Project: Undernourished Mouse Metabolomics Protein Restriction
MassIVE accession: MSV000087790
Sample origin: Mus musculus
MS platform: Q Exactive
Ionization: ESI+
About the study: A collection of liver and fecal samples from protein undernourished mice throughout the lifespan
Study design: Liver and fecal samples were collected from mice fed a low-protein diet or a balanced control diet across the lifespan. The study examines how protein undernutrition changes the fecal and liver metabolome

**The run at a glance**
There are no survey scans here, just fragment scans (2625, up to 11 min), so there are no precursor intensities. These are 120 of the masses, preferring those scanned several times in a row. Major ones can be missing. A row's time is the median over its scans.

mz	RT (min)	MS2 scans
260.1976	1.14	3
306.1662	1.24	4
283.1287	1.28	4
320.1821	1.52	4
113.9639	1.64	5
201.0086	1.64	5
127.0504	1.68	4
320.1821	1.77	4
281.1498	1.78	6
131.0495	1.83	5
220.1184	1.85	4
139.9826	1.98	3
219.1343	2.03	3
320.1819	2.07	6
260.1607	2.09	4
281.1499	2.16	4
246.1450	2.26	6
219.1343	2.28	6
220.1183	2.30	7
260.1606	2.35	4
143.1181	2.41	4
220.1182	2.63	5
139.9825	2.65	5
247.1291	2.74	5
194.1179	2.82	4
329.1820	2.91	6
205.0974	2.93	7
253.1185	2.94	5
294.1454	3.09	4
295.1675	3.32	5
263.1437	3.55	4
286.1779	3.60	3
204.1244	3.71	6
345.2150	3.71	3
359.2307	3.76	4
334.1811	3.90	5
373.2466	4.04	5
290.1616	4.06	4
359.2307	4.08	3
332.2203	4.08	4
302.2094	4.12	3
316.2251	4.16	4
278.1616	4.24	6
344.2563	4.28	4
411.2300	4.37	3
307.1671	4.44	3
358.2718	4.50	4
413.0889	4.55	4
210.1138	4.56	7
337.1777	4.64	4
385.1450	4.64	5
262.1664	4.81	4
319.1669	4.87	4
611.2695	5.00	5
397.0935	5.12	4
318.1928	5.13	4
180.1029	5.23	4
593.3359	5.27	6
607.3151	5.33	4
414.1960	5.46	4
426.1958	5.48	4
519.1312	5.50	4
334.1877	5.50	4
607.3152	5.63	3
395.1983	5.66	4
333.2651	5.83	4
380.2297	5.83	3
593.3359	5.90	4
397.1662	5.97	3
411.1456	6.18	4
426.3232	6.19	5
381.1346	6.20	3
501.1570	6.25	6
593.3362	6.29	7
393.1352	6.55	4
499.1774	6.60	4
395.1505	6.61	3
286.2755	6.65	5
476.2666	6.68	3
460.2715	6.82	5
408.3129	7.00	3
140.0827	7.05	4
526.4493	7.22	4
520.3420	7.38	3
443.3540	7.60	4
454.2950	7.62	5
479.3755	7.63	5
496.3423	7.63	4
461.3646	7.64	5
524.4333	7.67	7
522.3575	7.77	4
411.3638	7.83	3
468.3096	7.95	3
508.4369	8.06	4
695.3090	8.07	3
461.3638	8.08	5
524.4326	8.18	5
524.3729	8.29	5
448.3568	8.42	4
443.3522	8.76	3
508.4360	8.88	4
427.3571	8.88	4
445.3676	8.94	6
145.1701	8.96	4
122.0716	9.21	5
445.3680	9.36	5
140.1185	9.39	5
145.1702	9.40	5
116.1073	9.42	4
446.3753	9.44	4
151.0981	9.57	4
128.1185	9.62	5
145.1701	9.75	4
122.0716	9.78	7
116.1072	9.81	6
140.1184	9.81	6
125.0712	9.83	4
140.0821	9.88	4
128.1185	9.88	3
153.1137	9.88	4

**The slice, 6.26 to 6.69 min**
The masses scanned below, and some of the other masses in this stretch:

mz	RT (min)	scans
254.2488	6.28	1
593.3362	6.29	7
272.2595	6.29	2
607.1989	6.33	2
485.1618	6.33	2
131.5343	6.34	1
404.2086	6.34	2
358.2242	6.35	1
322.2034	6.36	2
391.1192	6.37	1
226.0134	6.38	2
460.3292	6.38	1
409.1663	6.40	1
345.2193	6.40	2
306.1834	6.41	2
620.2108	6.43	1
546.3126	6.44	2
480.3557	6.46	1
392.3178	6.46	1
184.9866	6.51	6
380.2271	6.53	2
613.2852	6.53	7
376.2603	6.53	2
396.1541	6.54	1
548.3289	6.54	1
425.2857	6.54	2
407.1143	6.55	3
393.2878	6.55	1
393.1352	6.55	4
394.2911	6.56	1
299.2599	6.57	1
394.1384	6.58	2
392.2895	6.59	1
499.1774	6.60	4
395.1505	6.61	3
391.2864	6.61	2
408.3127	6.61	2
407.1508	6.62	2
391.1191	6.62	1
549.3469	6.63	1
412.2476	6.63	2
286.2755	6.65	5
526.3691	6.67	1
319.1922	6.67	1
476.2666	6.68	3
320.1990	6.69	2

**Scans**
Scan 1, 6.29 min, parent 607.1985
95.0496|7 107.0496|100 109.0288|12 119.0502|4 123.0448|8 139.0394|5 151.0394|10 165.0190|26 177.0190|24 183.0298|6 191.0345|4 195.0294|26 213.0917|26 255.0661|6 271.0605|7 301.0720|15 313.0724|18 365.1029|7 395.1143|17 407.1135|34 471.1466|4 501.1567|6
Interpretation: C36H31O9+; most likely C36H30O9 as [M+H]+. No structure assigned.

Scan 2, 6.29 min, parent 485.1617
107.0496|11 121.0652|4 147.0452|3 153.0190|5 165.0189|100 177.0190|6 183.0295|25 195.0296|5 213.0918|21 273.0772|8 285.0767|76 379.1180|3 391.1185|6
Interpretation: Assigned ions: 285.0767 C16H13O5+, 213.0918 C14H13O2+, 183.0295 C8H7O5+, 165.0189 C8H5O4+. Tentative composition C29H25O7+.

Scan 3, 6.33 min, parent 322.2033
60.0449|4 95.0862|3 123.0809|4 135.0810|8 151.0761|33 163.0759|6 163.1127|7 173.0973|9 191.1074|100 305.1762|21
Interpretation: Ion formula C18H28NO4+; adduct and structure open.

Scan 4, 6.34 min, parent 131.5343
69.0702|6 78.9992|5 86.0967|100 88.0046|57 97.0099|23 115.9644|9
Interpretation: No formula scored well. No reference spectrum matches.

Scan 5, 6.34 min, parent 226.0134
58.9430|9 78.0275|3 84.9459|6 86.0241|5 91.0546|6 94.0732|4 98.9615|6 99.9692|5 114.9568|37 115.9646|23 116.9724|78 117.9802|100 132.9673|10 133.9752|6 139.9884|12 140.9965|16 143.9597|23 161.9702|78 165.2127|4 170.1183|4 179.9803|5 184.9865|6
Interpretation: Likely inorganic or metal-containing ion.

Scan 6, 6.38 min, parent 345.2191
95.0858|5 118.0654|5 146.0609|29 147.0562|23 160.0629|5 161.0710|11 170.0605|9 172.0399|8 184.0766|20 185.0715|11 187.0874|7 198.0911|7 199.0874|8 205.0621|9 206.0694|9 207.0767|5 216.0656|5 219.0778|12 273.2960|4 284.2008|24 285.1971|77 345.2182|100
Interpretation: Precursor loses C2H4O2 to 285.1971. C20H29N2O3+; most likely C20H28N2O3 as [M+H]+. No structure assigned.

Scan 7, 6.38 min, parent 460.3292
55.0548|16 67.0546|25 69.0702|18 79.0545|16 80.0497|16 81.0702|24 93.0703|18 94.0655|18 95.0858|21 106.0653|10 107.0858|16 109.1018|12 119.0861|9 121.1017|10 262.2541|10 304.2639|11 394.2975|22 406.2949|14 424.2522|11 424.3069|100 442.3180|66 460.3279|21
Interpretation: Precursor loses H2O to 442.3180, 2 H2O to 424.3069, 3 H2O to 406.2949. Tentative composition C24H46NO7+. This scan alone may not settle the call.

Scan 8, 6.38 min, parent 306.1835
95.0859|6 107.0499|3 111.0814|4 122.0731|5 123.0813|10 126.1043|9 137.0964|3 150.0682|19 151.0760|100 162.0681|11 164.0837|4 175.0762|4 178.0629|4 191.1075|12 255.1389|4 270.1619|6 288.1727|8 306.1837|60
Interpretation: Small ions: 95.0859 C7H11+. Formula candidates: C16H24N3O3+, score 0.69. Top candidate: [M+H]+ of C16H23N3O3. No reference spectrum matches.

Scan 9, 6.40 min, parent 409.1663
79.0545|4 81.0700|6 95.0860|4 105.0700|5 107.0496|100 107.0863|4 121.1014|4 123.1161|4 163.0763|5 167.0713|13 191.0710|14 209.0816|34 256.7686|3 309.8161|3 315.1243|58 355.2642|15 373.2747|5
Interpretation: Assigned ions: 315.1243 C18H19O5+, 209.0816 C11H13O4+, 191.0710 C11H11O3+, 107.0496 C7H7O+. C24H25O6+; most likely C24H24O6 as [M+H]+. No structure assigned. Likely class: Diarylheptanoids.

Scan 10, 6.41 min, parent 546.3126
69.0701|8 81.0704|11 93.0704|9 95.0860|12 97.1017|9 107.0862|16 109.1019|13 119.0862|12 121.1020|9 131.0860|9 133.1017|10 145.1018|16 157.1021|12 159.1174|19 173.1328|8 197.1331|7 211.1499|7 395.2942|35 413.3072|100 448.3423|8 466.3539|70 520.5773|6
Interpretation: Ion formula C27H48NO8S+; adduct and structure open. Likely class: Steroids and steroid derivatives.

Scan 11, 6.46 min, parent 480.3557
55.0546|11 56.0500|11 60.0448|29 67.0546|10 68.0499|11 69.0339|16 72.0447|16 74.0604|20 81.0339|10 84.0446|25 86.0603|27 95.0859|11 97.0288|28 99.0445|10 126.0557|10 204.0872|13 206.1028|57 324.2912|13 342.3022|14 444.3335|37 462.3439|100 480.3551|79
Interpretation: Peaks explained: 462.3439 C24H48NO7+, 444.3335 C24H46NO6+, 206.1028 C8H16NO5+. C24H50NO8+; most likely C24H49NO8 as [M+H]+. No structure assigned.

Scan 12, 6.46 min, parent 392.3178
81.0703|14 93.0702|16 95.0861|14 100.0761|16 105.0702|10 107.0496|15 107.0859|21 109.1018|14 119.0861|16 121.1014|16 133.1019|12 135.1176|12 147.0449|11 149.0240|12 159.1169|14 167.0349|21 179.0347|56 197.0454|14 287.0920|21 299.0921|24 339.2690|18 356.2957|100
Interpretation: C24H42NO3+; most likely C24H41NO3 as [M+H]+. No structure assigned. Likely class: Steroids and steroid derivatives.
Structure candidates for C24H41NO3 [M+H]+, most likely first:
CC(CCC(N)=O)C1CCC2C3CCC4CC(O)CCC4(C)C3CC(O)C12C: 0.45
CC(CCC(N)=O)C1CCC2C3C(O)CC4CC(O)CCC4(C)C3CCC12C: 0.19
CC(CCC(N)=O)C1C(O)(O)CC2C3CCC4CCCCC4(C)C3CCC21C: 0.03
something else: 0.33

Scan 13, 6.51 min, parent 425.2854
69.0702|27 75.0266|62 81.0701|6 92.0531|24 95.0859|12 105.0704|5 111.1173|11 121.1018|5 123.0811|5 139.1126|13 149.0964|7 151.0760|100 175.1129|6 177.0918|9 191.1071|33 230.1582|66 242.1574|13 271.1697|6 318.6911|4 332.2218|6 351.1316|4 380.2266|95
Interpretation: Precursor loses C2H7N to 380.2266. Small ions: 121.1018 C9H13+, 111.1173 C8H15+, 95.0859 C7H11+, 81.0701 C6H9+, 69.0702 C5H9+. Formula candidates: C23H41N2O3S+, score 0.30. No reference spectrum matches.

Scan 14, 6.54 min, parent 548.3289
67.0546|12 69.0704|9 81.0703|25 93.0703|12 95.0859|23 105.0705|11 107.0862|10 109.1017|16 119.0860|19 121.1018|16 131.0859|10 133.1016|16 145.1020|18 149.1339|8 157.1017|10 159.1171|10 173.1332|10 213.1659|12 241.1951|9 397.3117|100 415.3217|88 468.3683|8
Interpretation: C27H50NO8S+; most likely C27H46O8S as [M+NH4]+. No structure assigned. Likely class: Steroids and steroid derivatives.

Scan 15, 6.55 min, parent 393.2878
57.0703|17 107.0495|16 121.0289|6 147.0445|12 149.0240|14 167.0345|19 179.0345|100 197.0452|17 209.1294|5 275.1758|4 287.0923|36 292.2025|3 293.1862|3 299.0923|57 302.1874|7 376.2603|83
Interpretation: Precursor loses NH3 to 376.2603. Ion formula C21H37N4O3+; adduct and structure open.

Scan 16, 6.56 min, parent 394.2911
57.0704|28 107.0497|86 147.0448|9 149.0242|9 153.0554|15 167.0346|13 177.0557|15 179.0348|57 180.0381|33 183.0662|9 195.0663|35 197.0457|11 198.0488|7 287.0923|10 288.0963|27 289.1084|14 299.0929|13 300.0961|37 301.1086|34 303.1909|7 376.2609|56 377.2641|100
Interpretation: Precursor loses NH3 to 377.2641. Tentative composition C21H37N4O3+. What was isolated is the M+1 isotope of that ion.

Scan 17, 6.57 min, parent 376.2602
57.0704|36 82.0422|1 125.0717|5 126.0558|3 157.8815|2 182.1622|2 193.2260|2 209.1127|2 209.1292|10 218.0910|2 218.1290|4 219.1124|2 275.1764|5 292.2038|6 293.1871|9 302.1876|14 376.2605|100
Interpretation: [M+H]+ of C21H33N3O3, probably CC(C)(C)C(=O)Nc1cc(NC(=O)C(C)(C)C)cc(NC(=O)C(C)(C)C)c1. Likely class: Benzene and substituted derivatives.
Structure candidates for C21H33N3O3 [M+H]+, most likely first:
CC(C)(C)C(=O)Nc1cc(NC(=O)C(C)(C)C)cc(NC(=O)C(C)(C)C)c1: 0.74
something else: 0.26

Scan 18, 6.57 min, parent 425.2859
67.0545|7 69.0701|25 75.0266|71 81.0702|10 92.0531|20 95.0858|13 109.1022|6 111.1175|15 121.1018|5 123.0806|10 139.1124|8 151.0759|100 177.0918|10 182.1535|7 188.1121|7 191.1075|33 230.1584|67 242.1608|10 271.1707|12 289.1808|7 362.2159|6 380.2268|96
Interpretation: Precursor loses C2H7N to 380.2268. Small ions: 111.1175 C8H15+, 95.0858 C7H11+, 81.0702 C6H9+, 69.0701 C5H9+, 67.0545 C5H7+. Formula candidates: C23H41N2O3S+, score 0.20. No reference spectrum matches.

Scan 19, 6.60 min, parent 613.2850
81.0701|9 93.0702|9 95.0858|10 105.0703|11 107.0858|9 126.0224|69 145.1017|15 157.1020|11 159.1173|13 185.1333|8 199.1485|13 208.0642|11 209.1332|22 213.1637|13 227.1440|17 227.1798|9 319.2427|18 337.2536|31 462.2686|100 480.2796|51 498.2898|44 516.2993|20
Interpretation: Tentatively 3-Sulfocholyltaurine, CC(CCC(=O)NCCS(=O)(=O)O)C1CCC2C3C(O)CC4CC(OS(=O)(=O)O)CCC4(C)C3CC(O)C12C or a related isomer (C26H45NO10S2, [M+NH4]+). Likely class: Steroids and steroid derivatives.
Structure candidates for C26H45NO10S2 [M+NH4]+, most likely first:
3-Sulfocholyltaurine, CC(CCC(=O)NCCS(=O)(=O)O)C1CCC2C3C(O)CC4CC(OS(=O)(=O)O)CCC4(C)C3CC(O)C12C: 0.26
CC(CCC(=O)NCCS(=O)(=O)O)C1CCC2C3C(OS(=O)(=O)O)CC4CC(O)CCC4(C)C3CC(O)C12C: 0.16
something else: 0.58

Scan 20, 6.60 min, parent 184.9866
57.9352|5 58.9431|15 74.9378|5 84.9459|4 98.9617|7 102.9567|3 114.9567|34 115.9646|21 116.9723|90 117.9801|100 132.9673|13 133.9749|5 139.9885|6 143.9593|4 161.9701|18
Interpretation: Likely inorganic or metal-containing ion.

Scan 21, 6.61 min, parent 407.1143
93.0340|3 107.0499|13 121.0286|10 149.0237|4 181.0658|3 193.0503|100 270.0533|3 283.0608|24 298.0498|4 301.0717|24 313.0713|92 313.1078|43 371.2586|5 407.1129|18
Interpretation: C23H19O7+; most likely C23H18O7 as [M+H]+. No structure assigned.
Structure candidates for C23H18O7 [M+H]+, most likely first:
COc1cc(O)c2c(=O)c(O)c(-c3ccc(O)cc3)oc2c1Cc1ccccc1O (in silico): 0.13
COc1cc(O)c2c(=O)c(O)c(-c3ccc(O)cc3)oc2c1Cc1ccc(O)cc1 (in silico): 0.03
something else: 0.84

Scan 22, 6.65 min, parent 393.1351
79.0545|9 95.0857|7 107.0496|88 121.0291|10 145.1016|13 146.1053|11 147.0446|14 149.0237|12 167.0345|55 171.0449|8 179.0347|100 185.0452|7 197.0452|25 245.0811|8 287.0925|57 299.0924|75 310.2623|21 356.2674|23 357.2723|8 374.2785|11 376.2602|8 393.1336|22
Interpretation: Ion formula C23H21O6+; adduct and structure open.

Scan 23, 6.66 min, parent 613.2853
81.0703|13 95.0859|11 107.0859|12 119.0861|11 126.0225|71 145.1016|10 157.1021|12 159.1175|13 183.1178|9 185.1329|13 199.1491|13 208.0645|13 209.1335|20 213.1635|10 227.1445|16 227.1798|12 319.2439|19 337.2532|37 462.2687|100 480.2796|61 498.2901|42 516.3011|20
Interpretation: Tentatively 3-Sulfocholyltaurine, CC(CCC(=O)NCCS(=O)(=O)O)C1CCC2C3C(O)CC4CC(OS(=O)(=O)O)CCC4(C)C3CC(O)C12C or a related isomer (C26H45NO10S2, [M+NH4]+). Likely class: Steroids and steroid derivatives.
Structure candidates for C26H45NO10S2 [M+NH4]+, most likely first:
3-Sulfocholyltaurine, CC(CCC(=O)NCCS(=O)(=O)O)C1CCC2C3C(O)CC4CC(OS(=O)(=O)O)CCC4(C)C3CC(O)C12C: 0.26
CC(CCC(=O)NCCS(=O)(=O)O)C1CCC2C3C(OS(=O)(=O)O)CC4CC(O)CCC4(C)C3CC(O)C12C: 0.16
something else: 0.58

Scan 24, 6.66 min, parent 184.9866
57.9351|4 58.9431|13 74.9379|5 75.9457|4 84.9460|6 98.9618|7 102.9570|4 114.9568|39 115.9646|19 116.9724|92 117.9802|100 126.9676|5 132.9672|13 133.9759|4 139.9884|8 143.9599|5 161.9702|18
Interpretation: Likely inorganic or metal-containing ion.

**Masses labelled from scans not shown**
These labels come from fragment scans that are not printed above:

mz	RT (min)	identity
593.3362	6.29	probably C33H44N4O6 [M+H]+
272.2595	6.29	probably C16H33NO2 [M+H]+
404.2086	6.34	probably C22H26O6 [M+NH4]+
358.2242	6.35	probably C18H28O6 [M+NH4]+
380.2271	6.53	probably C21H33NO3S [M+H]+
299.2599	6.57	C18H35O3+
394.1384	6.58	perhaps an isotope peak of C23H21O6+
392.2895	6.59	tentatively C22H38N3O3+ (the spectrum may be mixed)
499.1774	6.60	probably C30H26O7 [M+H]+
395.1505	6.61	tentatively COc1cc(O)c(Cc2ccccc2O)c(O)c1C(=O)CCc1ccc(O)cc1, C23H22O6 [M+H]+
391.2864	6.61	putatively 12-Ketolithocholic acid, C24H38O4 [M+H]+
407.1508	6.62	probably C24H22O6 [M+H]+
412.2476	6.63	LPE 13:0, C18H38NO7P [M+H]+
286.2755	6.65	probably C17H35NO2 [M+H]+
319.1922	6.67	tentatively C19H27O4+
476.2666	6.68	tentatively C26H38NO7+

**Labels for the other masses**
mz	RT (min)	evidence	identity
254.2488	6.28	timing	probably [M+H-H2O]+ of the molecule that gives 272.2595 (C16H33NO2)
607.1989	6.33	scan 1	probably C36H30O9 [M+H]+
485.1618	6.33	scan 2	tentatively C29H25O7+
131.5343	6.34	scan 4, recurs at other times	unlabelled (perhaps background, or a peak's tail)
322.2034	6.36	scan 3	C18H28NO4+
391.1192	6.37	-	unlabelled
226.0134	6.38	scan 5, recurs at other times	probably an inorganic or metal-containing ion (perhaps background, or a peak's tail)
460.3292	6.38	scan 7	tentatively C24H46NO7+
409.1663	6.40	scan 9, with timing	probably C24H24O6 [M+H]+, though it may just be [M+Na]+ of the molecule that gives 404.2086 (C22H26O6)
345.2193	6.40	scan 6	probably C20H28N2O3 [M+H]+
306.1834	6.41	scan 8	unlabelled
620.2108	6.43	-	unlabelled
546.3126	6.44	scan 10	C27H48NO8S+
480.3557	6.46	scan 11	probably C24H49NO8 [M+H]+
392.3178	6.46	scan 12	probably C24H41NO3 [M+H]+
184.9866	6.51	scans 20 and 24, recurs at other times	probably an inorganic or metal-containing ion (perhaps background, or a peak's tail)
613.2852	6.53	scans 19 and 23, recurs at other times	tentatively 3-Sulfocholyltaurine or an isomer, C26H45NO10S2 [M+NH4]+ (perhaps background, or a peak's tail)
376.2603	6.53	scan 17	likely CC(C)(C)C(=O)Nc1cc(NC(=O)C(C)(C)C)cc(NC(=O)C(C)(C)C)c1, C21H33N3O3 [M+H]+, usually a lab contaminant
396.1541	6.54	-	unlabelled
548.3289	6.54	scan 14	probably C27H46O8S [M+NH4]+
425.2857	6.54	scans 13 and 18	unlabelled
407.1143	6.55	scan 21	probably C23H18O7 [M+H]+
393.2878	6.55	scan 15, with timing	probably [M+NH4]+ of the molecule that gives 376.2603 (C21H33N3O3), usually a lab contaminant
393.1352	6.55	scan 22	C23H21O6+
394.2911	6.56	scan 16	perhaps an isotope peak of C21H37N4O3+
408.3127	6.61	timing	probably [M+NH4]+ of the molecule that gives 391.2864 (putatively 12-Ketolithocholic acid)
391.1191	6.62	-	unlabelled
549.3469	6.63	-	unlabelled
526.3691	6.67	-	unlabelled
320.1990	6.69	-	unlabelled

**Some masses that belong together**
- At 6.29 min, 2 masses probably come from one molecule, C16H33NO2: 272.2595 [M+H]+ and 254.2488 [M+H-H2O]+.
- At 6.53 min, 2 masses probably come from one molecule, likely CC(C)(C)C(=O)Nc1cc(NC(=O)C(C)(C)C)cc(NC(=O)C(C)(C)C)c1 (C21H33N3O3), usually a lab contaminant: 376.2603 [M+H]+ and 393.2878 [M+NH4]+.
- At 6.61 min, 2 masses probably come from one molecule, putatively 12-Ketolithocholic acid (C24H38O4): 391.2864 [M+H]+ and 408.3127 [M+NH4]+.